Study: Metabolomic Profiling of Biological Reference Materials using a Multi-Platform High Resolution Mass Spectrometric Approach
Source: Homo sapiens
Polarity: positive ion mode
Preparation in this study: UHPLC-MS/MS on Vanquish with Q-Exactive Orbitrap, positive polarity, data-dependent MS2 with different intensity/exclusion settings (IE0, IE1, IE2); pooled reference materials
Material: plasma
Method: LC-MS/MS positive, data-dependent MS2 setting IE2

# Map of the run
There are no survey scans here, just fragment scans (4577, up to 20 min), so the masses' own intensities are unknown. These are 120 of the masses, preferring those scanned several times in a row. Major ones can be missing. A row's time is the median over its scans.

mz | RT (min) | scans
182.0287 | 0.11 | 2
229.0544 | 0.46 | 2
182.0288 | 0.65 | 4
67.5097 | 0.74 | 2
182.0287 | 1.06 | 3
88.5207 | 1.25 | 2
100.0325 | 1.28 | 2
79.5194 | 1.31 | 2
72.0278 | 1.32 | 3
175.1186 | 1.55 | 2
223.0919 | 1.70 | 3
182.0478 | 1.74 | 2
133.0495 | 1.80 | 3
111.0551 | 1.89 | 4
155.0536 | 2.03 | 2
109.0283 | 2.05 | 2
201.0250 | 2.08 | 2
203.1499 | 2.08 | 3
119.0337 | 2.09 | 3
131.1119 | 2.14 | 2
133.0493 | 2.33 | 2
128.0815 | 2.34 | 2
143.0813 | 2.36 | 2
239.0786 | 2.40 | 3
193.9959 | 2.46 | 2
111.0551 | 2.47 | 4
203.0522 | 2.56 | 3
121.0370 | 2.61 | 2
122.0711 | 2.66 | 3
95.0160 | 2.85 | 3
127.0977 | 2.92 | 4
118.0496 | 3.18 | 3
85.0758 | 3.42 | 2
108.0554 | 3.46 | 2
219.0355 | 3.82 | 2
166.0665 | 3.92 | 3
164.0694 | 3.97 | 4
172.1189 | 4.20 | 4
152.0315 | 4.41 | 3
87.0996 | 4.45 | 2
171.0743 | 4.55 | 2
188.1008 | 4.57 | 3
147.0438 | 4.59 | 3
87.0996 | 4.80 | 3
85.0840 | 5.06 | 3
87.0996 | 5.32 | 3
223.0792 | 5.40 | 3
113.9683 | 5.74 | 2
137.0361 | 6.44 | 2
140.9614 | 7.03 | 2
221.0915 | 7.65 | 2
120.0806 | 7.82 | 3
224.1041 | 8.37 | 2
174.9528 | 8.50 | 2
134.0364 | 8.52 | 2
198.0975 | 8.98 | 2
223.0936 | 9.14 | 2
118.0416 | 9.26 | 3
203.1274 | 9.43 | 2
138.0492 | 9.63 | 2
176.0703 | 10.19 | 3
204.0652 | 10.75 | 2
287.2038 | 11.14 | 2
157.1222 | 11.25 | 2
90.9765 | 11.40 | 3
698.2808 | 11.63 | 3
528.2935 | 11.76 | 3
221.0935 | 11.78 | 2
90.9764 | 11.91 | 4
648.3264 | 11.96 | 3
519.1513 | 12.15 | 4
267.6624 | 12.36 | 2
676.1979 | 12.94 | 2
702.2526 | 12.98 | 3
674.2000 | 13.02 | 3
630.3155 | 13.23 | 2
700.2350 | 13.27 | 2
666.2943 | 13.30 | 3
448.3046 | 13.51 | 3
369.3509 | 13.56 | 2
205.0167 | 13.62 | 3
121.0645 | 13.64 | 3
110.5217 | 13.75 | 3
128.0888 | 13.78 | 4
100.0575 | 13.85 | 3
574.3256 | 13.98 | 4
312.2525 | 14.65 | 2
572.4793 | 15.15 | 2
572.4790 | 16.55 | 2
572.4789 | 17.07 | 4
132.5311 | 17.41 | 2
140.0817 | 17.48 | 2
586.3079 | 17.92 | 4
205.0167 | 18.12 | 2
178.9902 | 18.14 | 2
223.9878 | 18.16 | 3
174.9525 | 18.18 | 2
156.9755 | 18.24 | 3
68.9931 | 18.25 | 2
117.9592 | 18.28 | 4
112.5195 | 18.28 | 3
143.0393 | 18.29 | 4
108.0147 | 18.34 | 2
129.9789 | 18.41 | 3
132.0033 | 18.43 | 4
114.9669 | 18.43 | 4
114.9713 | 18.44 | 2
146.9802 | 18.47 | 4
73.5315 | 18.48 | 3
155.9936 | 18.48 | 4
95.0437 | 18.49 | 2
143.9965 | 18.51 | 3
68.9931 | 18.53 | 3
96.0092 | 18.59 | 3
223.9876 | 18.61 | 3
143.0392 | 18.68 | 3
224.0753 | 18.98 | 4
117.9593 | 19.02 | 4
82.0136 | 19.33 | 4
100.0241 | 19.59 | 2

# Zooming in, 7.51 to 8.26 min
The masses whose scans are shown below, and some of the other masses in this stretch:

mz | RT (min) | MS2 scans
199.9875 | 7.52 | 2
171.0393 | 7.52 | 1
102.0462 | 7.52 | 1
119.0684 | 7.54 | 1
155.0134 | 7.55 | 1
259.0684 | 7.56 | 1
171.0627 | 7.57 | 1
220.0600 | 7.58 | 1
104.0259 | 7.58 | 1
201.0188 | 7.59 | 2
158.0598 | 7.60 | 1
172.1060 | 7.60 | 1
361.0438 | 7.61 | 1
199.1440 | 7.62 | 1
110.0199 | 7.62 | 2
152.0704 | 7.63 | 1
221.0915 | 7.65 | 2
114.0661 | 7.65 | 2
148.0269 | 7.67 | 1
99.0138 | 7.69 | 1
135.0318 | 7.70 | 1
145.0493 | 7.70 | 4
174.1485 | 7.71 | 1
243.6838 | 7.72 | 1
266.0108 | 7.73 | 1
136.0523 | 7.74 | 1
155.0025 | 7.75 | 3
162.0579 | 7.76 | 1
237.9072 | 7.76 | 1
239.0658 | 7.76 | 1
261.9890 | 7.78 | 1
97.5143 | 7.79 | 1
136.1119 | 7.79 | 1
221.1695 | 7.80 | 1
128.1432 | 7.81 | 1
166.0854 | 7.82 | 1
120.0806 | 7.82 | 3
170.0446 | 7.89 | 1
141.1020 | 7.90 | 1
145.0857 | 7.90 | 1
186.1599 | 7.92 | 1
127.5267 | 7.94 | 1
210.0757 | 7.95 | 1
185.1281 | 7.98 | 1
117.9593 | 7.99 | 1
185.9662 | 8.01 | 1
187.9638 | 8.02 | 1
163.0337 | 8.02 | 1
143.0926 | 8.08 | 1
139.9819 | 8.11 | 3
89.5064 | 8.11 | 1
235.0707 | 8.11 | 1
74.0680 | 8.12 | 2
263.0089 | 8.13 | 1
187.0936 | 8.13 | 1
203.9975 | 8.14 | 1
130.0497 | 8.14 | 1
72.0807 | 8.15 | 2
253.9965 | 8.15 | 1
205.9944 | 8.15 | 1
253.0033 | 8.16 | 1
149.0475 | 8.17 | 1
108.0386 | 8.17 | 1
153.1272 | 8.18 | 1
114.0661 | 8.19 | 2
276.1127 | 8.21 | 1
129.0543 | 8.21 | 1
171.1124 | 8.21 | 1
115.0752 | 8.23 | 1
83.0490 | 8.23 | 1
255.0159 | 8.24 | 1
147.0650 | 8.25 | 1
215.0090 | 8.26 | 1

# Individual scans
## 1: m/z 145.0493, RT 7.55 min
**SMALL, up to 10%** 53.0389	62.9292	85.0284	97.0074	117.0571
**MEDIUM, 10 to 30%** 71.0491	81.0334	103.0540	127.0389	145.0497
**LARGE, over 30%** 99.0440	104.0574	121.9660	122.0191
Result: Ion formula C6H9O4+; adduct and structure open. This scan alone may not settle the call.

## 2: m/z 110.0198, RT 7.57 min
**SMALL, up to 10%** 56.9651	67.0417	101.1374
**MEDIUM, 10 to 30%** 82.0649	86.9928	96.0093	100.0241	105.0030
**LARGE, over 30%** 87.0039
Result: Reads as inorganic or metal-containing ion. This scan alone may not settle the call. Estimated probability 0.90.

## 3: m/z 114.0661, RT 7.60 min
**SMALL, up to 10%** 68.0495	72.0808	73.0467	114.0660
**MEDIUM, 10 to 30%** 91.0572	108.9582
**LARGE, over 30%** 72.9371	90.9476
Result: Ion formula probably C4H8N3O+. The call may need more than this one scan. Some main peaks are unassigned, so the spectrum may be mixed.

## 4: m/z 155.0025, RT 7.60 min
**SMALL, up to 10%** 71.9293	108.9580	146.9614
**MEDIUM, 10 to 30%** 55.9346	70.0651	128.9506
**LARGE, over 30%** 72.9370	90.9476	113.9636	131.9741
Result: Reads as inorganic or metal-containing ion. Estimated probability 0.80.

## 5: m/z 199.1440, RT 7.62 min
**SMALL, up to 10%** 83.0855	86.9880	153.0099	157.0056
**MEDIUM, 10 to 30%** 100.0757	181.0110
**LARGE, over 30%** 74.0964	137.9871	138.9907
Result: Ion formula C10H19N2O2+; adduct and structure open. This scan alone may not settle the call.

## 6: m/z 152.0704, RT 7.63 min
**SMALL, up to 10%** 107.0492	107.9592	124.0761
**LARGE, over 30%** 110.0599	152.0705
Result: C8H10NO2+; most likely C8H9NO2 as [M+H]+. No structure assigned. Estimated probability 0.87.
Assigned peaks: 152.0705: C8H10NO2+ (precursor); 124.0761: C7H10NO+; 110.0599: C6H8NO+; 107.0492: C7H7O+
Candidates for C8H9NO2 [M+H]+, with the chance of each: Acetaminophen, CC(=O)Nc1ccc(O)cc1: 26%; none of these: 74%

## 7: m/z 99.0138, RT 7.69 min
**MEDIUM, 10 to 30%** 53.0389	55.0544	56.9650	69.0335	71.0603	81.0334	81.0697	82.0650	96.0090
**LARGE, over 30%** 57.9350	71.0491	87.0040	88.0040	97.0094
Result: Low-mass fragments fit 53.0389 C4H5+.

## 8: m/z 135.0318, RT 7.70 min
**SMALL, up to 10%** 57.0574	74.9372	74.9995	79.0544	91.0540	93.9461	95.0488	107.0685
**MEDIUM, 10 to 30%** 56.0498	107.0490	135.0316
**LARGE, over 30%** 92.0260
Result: Losses from the precursor: HNCO to 92.0260. Low-mass fragments fit 56.0498 C3H6N+.

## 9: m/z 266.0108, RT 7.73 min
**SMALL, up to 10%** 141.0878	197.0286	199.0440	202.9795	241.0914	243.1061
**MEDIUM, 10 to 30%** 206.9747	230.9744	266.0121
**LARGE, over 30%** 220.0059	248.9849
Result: The ion is best explained as C11H8NO5S+.
Assigned peaks: 266.0121: C11H8NO5S+ (precursor); 220.0059: C10H6NO3S+

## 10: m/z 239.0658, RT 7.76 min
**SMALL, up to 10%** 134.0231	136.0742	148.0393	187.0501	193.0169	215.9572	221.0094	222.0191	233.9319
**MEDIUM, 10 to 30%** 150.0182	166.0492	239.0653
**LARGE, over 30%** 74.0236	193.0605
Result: C10H11N2O5+; most likely C10H10N2O5 as [M+H]+. No structure assigned. Estimated probability 0.96. Likely class: Organooxygen compounds.
Assigned peaks: 239.0653: C10H11N2O5+ (precursor); 193.0605: C9H9N2O3+; 166.0492: C8H8NO3+; 150.0182: C7H4NO3+; 148.0393: C8H6NO2+; 134.0231: C7H4NO2+; 74.0236: C2H4NO2+
Candidates for C10H10N2O5 [M+H]+, with the chance of each: 2-amino-4-(2-nitrophenyl)-4-oxobutanoic acid, NC(CC(=O)c1ccccc1[N+](=O)[O-])C(=O)O: 41%; 2-amino-4-(3-nitrophenyl)-4-oxobutanoic acid, NC(CC(=O)c1cccc([N+](=O)[O-])c1)C(=O)O: 19%; none of these: 40%

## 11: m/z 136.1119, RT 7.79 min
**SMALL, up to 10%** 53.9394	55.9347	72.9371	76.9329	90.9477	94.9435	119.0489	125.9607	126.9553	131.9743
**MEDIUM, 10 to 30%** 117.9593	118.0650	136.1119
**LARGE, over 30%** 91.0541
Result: Ion formula C9H14N+; adduct and structure open. Estimated probability 1.00. Likely class: Benzene and substituted derivatives.
Assigned peaks: 136.1119: C9H14N+ (precursor); 91.0541: C7H7+

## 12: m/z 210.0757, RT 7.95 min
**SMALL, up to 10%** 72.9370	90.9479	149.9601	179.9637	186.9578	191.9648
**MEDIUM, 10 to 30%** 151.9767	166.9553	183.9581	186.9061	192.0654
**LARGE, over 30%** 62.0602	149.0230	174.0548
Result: C10H12NO4+; most likely C10H11NO4 as [M+H]+. No structure assigned. Estimated probability 0.93. Likely class: Benzene and substituted derivatives. This scan alone may not settle the call.
Assigned peaks: 192.0654: C10H10NO3+; 174.0548: C10H8NO2+; 149.0230: C8H5O3+; 62.0602: C2H8NO+
Candidates for C10H11NO4 [M+H]+, with the chance of each: 2-(2-aminoethoxycarbonyl)benzoic acid, NCCOC(=O)c1ccccc1C(=O)O: 19%; 2-(2-hydroxyethylcarbamoyl)benzoic acid, O=C(O)c1ccccc1C(=O)NCCO: 19%; none of these: 62%

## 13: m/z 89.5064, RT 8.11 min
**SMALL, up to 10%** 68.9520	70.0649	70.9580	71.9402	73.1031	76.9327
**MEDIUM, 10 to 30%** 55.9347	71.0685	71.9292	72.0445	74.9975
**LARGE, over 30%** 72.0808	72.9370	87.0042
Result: No confident match or formula.

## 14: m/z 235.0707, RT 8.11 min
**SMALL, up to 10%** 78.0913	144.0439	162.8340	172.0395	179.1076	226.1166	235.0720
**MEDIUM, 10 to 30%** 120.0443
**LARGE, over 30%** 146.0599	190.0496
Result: Ion formula C11H11N2O4+; adduct and structure open. Estimated probability 1.00.
Assigned peaks: 235.0720: C11H11N2O4+ (precursor); 190.0496: C10H8NO3+; 172.0395: C10H6NO2+; 146.0599: C9H8NO+; 144.0439: C9H6NO+; 120.0443: C7H6NO+
Candidates, with the chance of each: 2-[(2-aminobenzoyl)amino]butanedioic acid, Nc1ccccc1C(=O)NC(CC(=O)O)C(=O)O as [M+H-H2O]+: 14%; O=C(O)CC1NC(=O)c2ccccc2NC1=O as [M+H]+: 3%; none of these: 83%

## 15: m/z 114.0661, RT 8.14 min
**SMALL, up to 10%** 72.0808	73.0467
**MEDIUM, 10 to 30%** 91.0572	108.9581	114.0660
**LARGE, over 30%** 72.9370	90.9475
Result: Ion formula probably C4H8N3O+. The call may need more than this one scan. Some main peaks are unassigned, so the spectrum may be mixed.

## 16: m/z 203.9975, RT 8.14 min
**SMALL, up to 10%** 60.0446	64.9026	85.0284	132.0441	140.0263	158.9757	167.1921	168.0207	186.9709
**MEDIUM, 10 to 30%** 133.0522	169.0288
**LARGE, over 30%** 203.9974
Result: Ion formula C8H8Cl2NO+; adduct and structure open. Estimated probability 1.00.
Assigned peaks: 203.9974: C8H8Cl2NO+ (precursor); 186.9709: C8H5Cl2O+; 169.0288: C8H8ClNO+•; 168.0207: C8H7ClNO+; 158.9757: C7H5Cl2+; 140.0263: C7H7ClN+; 60.0446: C2H6NO+
Candidates for C8H9Cl2NO2 [M+H-H2O]+, with the chance of each: NCC(O)c1cc(Cl)c(O)c(Cl)c1 (in silico): 15%; 4-(2-amino-1-hydroxyethyl)-3,5-dichlorophenol, NCC(O)c1c(Cl)cc(O)cc1Cl: 7%; none of these: 78%

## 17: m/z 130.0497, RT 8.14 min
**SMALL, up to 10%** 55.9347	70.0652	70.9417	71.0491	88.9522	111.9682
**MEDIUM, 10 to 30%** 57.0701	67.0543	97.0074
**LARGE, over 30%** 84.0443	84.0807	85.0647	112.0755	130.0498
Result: Ion formula probably C5H8NO3+. Some main peaks are unassigned, so the spectrum may be mixed.

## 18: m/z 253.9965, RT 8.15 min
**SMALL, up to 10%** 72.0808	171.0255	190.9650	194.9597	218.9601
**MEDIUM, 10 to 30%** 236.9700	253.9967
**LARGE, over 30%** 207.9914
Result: Formula candidates: C8H10KNO4P+, score 0.81; C3H10N3NaO5PS+, score 0.19. Top candidate: [M+K]+ of C8H10NO4P. Under C8H10KNO4P+: assigned product ions: 218.9601 C8H5KO3P+, 194.9597 C6H5KO3P+. Losses from the precursor: NH3 to 236.9700, CH2O2 to 207.9914.

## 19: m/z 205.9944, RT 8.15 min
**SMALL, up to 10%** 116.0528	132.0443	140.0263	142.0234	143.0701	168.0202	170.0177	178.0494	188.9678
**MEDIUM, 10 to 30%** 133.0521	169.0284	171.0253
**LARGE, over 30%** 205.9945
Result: Ion formula C8H8Cl2NO+; adduct and structure open. The selected precursor is its M+2 isotope peak.

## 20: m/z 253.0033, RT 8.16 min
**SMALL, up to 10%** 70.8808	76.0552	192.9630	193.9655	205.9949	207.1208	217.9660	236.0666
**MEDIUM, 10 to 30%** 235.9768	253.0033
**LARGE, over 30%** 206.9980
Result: Losses from the precursor: NH3 to 235.9768, CH2O2 to 206.9980.

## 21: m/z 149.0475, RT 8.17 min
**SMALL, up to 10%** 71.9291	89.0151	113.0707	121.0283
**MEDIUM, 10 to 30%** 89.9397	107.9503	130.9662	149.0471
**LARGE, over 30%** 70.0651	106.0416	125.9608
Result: Losses from the precursor: HNCO to 106.0416. Low-mass fragments fit 70.0651 C4H8N+. Possible markers: 70.0651 (proline immonium).

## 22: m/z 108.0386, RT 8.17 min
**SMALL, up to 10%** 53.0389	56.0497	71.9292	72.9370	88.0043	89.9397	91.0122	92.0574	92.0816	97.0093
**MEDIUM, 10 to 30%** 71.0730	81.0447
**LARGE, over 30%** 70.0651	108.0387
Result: Unassigned.

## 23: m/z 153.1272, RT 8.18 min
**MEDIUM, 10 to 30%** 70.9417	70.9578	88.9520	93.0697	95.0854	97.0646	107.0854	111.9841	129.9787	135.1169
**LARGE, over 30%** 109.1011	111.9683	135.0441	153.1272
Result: Ion formula C10H17O+; adduct and structure open.

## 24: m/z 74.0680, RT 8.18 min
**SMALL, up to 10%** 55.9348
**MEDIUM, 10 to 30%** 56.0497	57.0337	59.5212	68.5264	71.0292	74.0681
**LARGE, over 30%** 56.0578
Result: Ion formula C4H9O+; adduct and structure open. The selected precursor is its M+1 isotope peak.

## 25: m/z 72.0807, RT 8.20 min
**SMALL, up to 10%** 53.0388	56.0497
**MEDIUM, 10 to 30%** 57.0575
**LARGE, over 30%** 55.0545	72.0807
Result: C4H10N+; most likely C4H9N as [M+H]+. No structure assigned. Estimated probability 0.92.
Assigned peaks: 72.0807: C4H10N+ (precursor); 56.0497: C3H6N+; 55.0545: C4H7+
Candidates, with the chance of each: Pyrrolidine, C1CCNC1 as [M+H]+: 19%; 1-amino-2-methylpropan-2-ol, CC(C)(O)CN as [M+H-H2O]+: 5%; none of these: 76%

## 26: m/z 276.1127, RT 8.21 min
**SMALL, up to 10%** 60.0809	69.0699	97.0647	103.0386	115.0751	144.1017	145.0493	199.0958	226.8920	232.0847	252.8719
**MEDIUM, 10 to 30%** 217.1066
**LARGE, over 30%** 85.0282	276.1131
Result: Low-mass fragments fit 144.1017 C7H14NO2+, 85.0282 C4H5O2+, 69.0699 C5H9+, 60.0809 C3H10N+. Possible markers: 85.0282 (the acylcarnitine marker).

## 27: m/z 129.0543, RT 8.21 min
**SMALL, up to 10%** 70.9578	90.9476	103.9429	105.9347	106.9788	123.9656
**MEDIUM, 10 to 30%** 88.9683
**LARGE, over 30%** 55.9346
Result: Ion formula probably C6H9O3+. Some main peaks are unassigned, so the spectrum may be mixed.

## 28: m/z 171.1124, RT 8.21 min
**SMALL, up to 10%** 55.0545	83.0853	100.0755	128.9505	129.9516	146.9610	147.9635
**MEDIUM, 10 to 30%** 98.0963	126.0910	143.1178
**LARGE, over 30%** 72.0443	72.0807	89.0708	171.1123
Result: C8H15N2O2+; most likely C8H14N2O2 as [M+H]+. No structure assigned. Estimated probability 0.85. Likely class: Carboxylic acids and derivatives.
Assigned peaks: 171.1123: C8H15N2O2+ (precursor); 143.1178: C7H15N2O+; 126.0910: C7H12NO+; 100.0755: C5H10NO+; 98.0963: C6H12N+; 89.0708: C3H9N2O+; 83.0853: C6H11+; 72.0807: C4H10N+; 72.0443: C3H6NO+; 55.0545: C4H7+
Candidates for C8H14N2O2 [M+H]+, with the chance of each: 2-methyl-5-propan-2-yl-2,5-dihydropyrazine-3,6-diol, CC1N=C(O)C(C(C)C)N=C1O: 18%; none of these: 82%

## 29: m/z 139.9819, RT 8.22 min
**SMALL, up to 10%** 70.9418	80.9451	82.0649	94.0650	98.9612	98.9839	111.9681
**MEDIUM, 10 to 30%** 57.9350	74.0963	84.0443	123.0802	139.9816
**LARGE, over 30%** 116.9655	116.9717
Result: Reads as inorganic or metal-containing ion. Estimated probability 0.80.

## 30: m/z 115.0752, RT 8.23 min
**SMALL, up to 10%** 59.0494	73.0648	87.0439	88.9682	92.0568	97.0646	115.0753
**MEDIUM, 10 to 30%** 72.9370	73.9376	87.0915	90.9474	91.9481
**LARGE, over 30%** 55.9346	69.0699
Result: C6H11O2+; most likely C6H10O2 as [M+H]+. No structure assigned. Some main peaks are unassigned, so the spectrum may be mixed.

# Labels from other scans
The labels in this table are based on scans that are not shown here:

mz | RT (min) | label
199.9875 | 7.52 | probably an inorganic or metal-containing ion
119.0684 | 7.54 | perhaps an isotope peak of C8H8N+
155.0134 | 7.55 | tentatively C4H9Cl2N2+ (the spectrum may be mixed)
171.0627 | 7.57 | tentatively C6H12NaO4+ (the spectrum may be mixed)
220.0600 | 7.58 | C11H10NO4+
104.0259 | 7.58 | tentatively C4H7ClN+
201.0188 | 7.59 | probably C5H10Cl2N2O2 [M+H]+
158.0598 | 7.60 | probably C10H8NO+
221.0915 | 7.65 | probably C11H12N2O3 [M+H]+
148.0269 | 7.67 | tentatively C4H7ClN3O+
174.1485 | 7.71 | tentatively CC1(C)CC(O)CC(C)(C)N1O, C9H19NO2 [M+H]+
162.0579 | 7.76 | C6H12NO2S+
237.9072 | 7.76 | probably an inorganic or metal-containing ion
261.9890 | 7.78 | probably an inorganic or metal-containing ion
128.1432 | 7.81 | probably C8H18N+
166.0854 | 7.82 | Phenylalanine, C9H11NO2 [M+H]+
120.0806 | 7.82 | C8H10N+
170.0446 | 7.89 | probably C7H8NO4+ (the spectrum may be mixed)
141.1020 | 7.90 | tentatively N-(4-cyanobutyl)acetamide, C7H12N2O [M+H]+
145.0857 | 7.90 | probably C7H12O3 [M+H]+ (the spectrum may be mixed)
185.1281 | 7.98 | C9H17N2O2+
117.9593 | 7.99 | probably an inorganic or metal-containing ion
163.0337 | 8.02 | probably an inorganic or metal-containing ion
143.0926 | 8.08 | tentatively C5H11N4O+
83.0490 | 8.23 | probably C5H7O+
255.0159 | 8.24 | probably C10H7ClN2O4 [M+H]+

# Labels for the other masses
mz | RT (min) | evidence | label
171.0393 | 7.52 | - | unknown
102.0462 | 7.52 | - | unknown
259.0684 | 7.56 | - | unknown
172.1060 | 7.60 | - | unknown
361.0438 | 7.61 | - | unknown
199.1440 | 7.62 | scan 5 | probably C10H19N2O2+
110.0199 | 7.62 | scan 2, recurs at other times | probably an inorganic or metal-containing ion (perhaps background, or a peak's tail)
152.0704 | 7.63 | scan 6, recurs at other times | probably C8H9NO2 [M+H]+ (perhaps background, or a peak's tail)
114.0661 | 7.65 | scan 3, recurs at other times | tentatively C4H8N3O+ (the spectrum may be mixed) (perhaps background, or a peak's tail)
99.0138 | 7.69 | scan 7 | unknown
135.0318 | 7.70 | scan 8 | unknown
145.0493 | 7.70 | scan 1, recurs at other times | probably C6H9O4+ (perhaps background, or a peak's tail)
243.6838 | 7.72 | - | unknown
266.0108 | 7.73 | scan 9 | C11H8NO5S+
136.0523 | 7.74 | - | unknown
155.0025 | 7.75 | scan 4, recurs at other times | probably an inorganic or metal-containing ion (perhaps background, or a peak's tail)
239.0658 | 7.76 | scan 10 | probably C10H10N2O5 [M+H]+
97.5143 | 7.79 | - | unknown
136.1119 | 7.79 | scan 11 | C9H14N+
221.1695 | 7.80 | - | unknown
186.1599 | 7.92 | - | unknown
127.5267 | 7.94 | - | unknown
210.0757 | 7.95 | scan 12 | probably C10H11NO4 [M+H]+
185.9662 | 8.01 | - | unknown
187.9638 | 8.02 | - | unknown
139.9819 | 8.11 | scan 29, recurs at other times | probably an inorganic or metal-containing ion (perhaps background, or a peak's tail)
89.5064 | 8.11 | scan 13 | unknown
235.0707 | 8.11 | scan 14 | C11H11N2O4+
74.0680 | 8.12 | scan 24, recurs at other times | perhaps an isotope peak of C4H9O+ (perhaps background, or a peak's tail)
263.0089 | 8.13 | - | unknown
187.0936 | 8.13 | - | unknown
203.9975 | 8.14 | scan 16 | C8H8Cl2NO+
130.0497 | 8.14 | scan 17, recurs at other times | tentatively C5H8NO3+ (the spectrum may be mixed) (perhaps background, or a peak's tail)
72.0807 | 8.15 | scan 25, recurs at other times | probably C4H9N [M+H]+ (perhaps background, or a peak's tail)
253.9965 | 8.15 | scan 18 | unknown
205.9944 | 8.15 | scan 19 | perhaps an isotope peak of C8H8Cl2NO+
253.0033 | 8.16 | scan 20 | unknown
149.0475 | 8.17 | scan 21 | unknown
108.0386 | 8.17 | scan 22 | unknown
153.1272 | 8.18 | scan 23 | probably C10H17O+
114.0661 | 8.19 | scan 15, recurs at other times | tentatively C4H8N3O+ (the spectrum may be mixed) (perhaps background, or a peak's tail)
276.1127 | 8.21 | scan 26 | unknown
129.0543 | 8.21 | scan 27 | tentatively C6H9O3+ (the spectrum may be mixed)
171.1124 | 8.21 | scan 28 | probably C8H14N2O2 [M+H]+
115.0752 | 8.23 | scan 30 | probably C6H10O2 [M+H]+ (the spectrum may be mixed)
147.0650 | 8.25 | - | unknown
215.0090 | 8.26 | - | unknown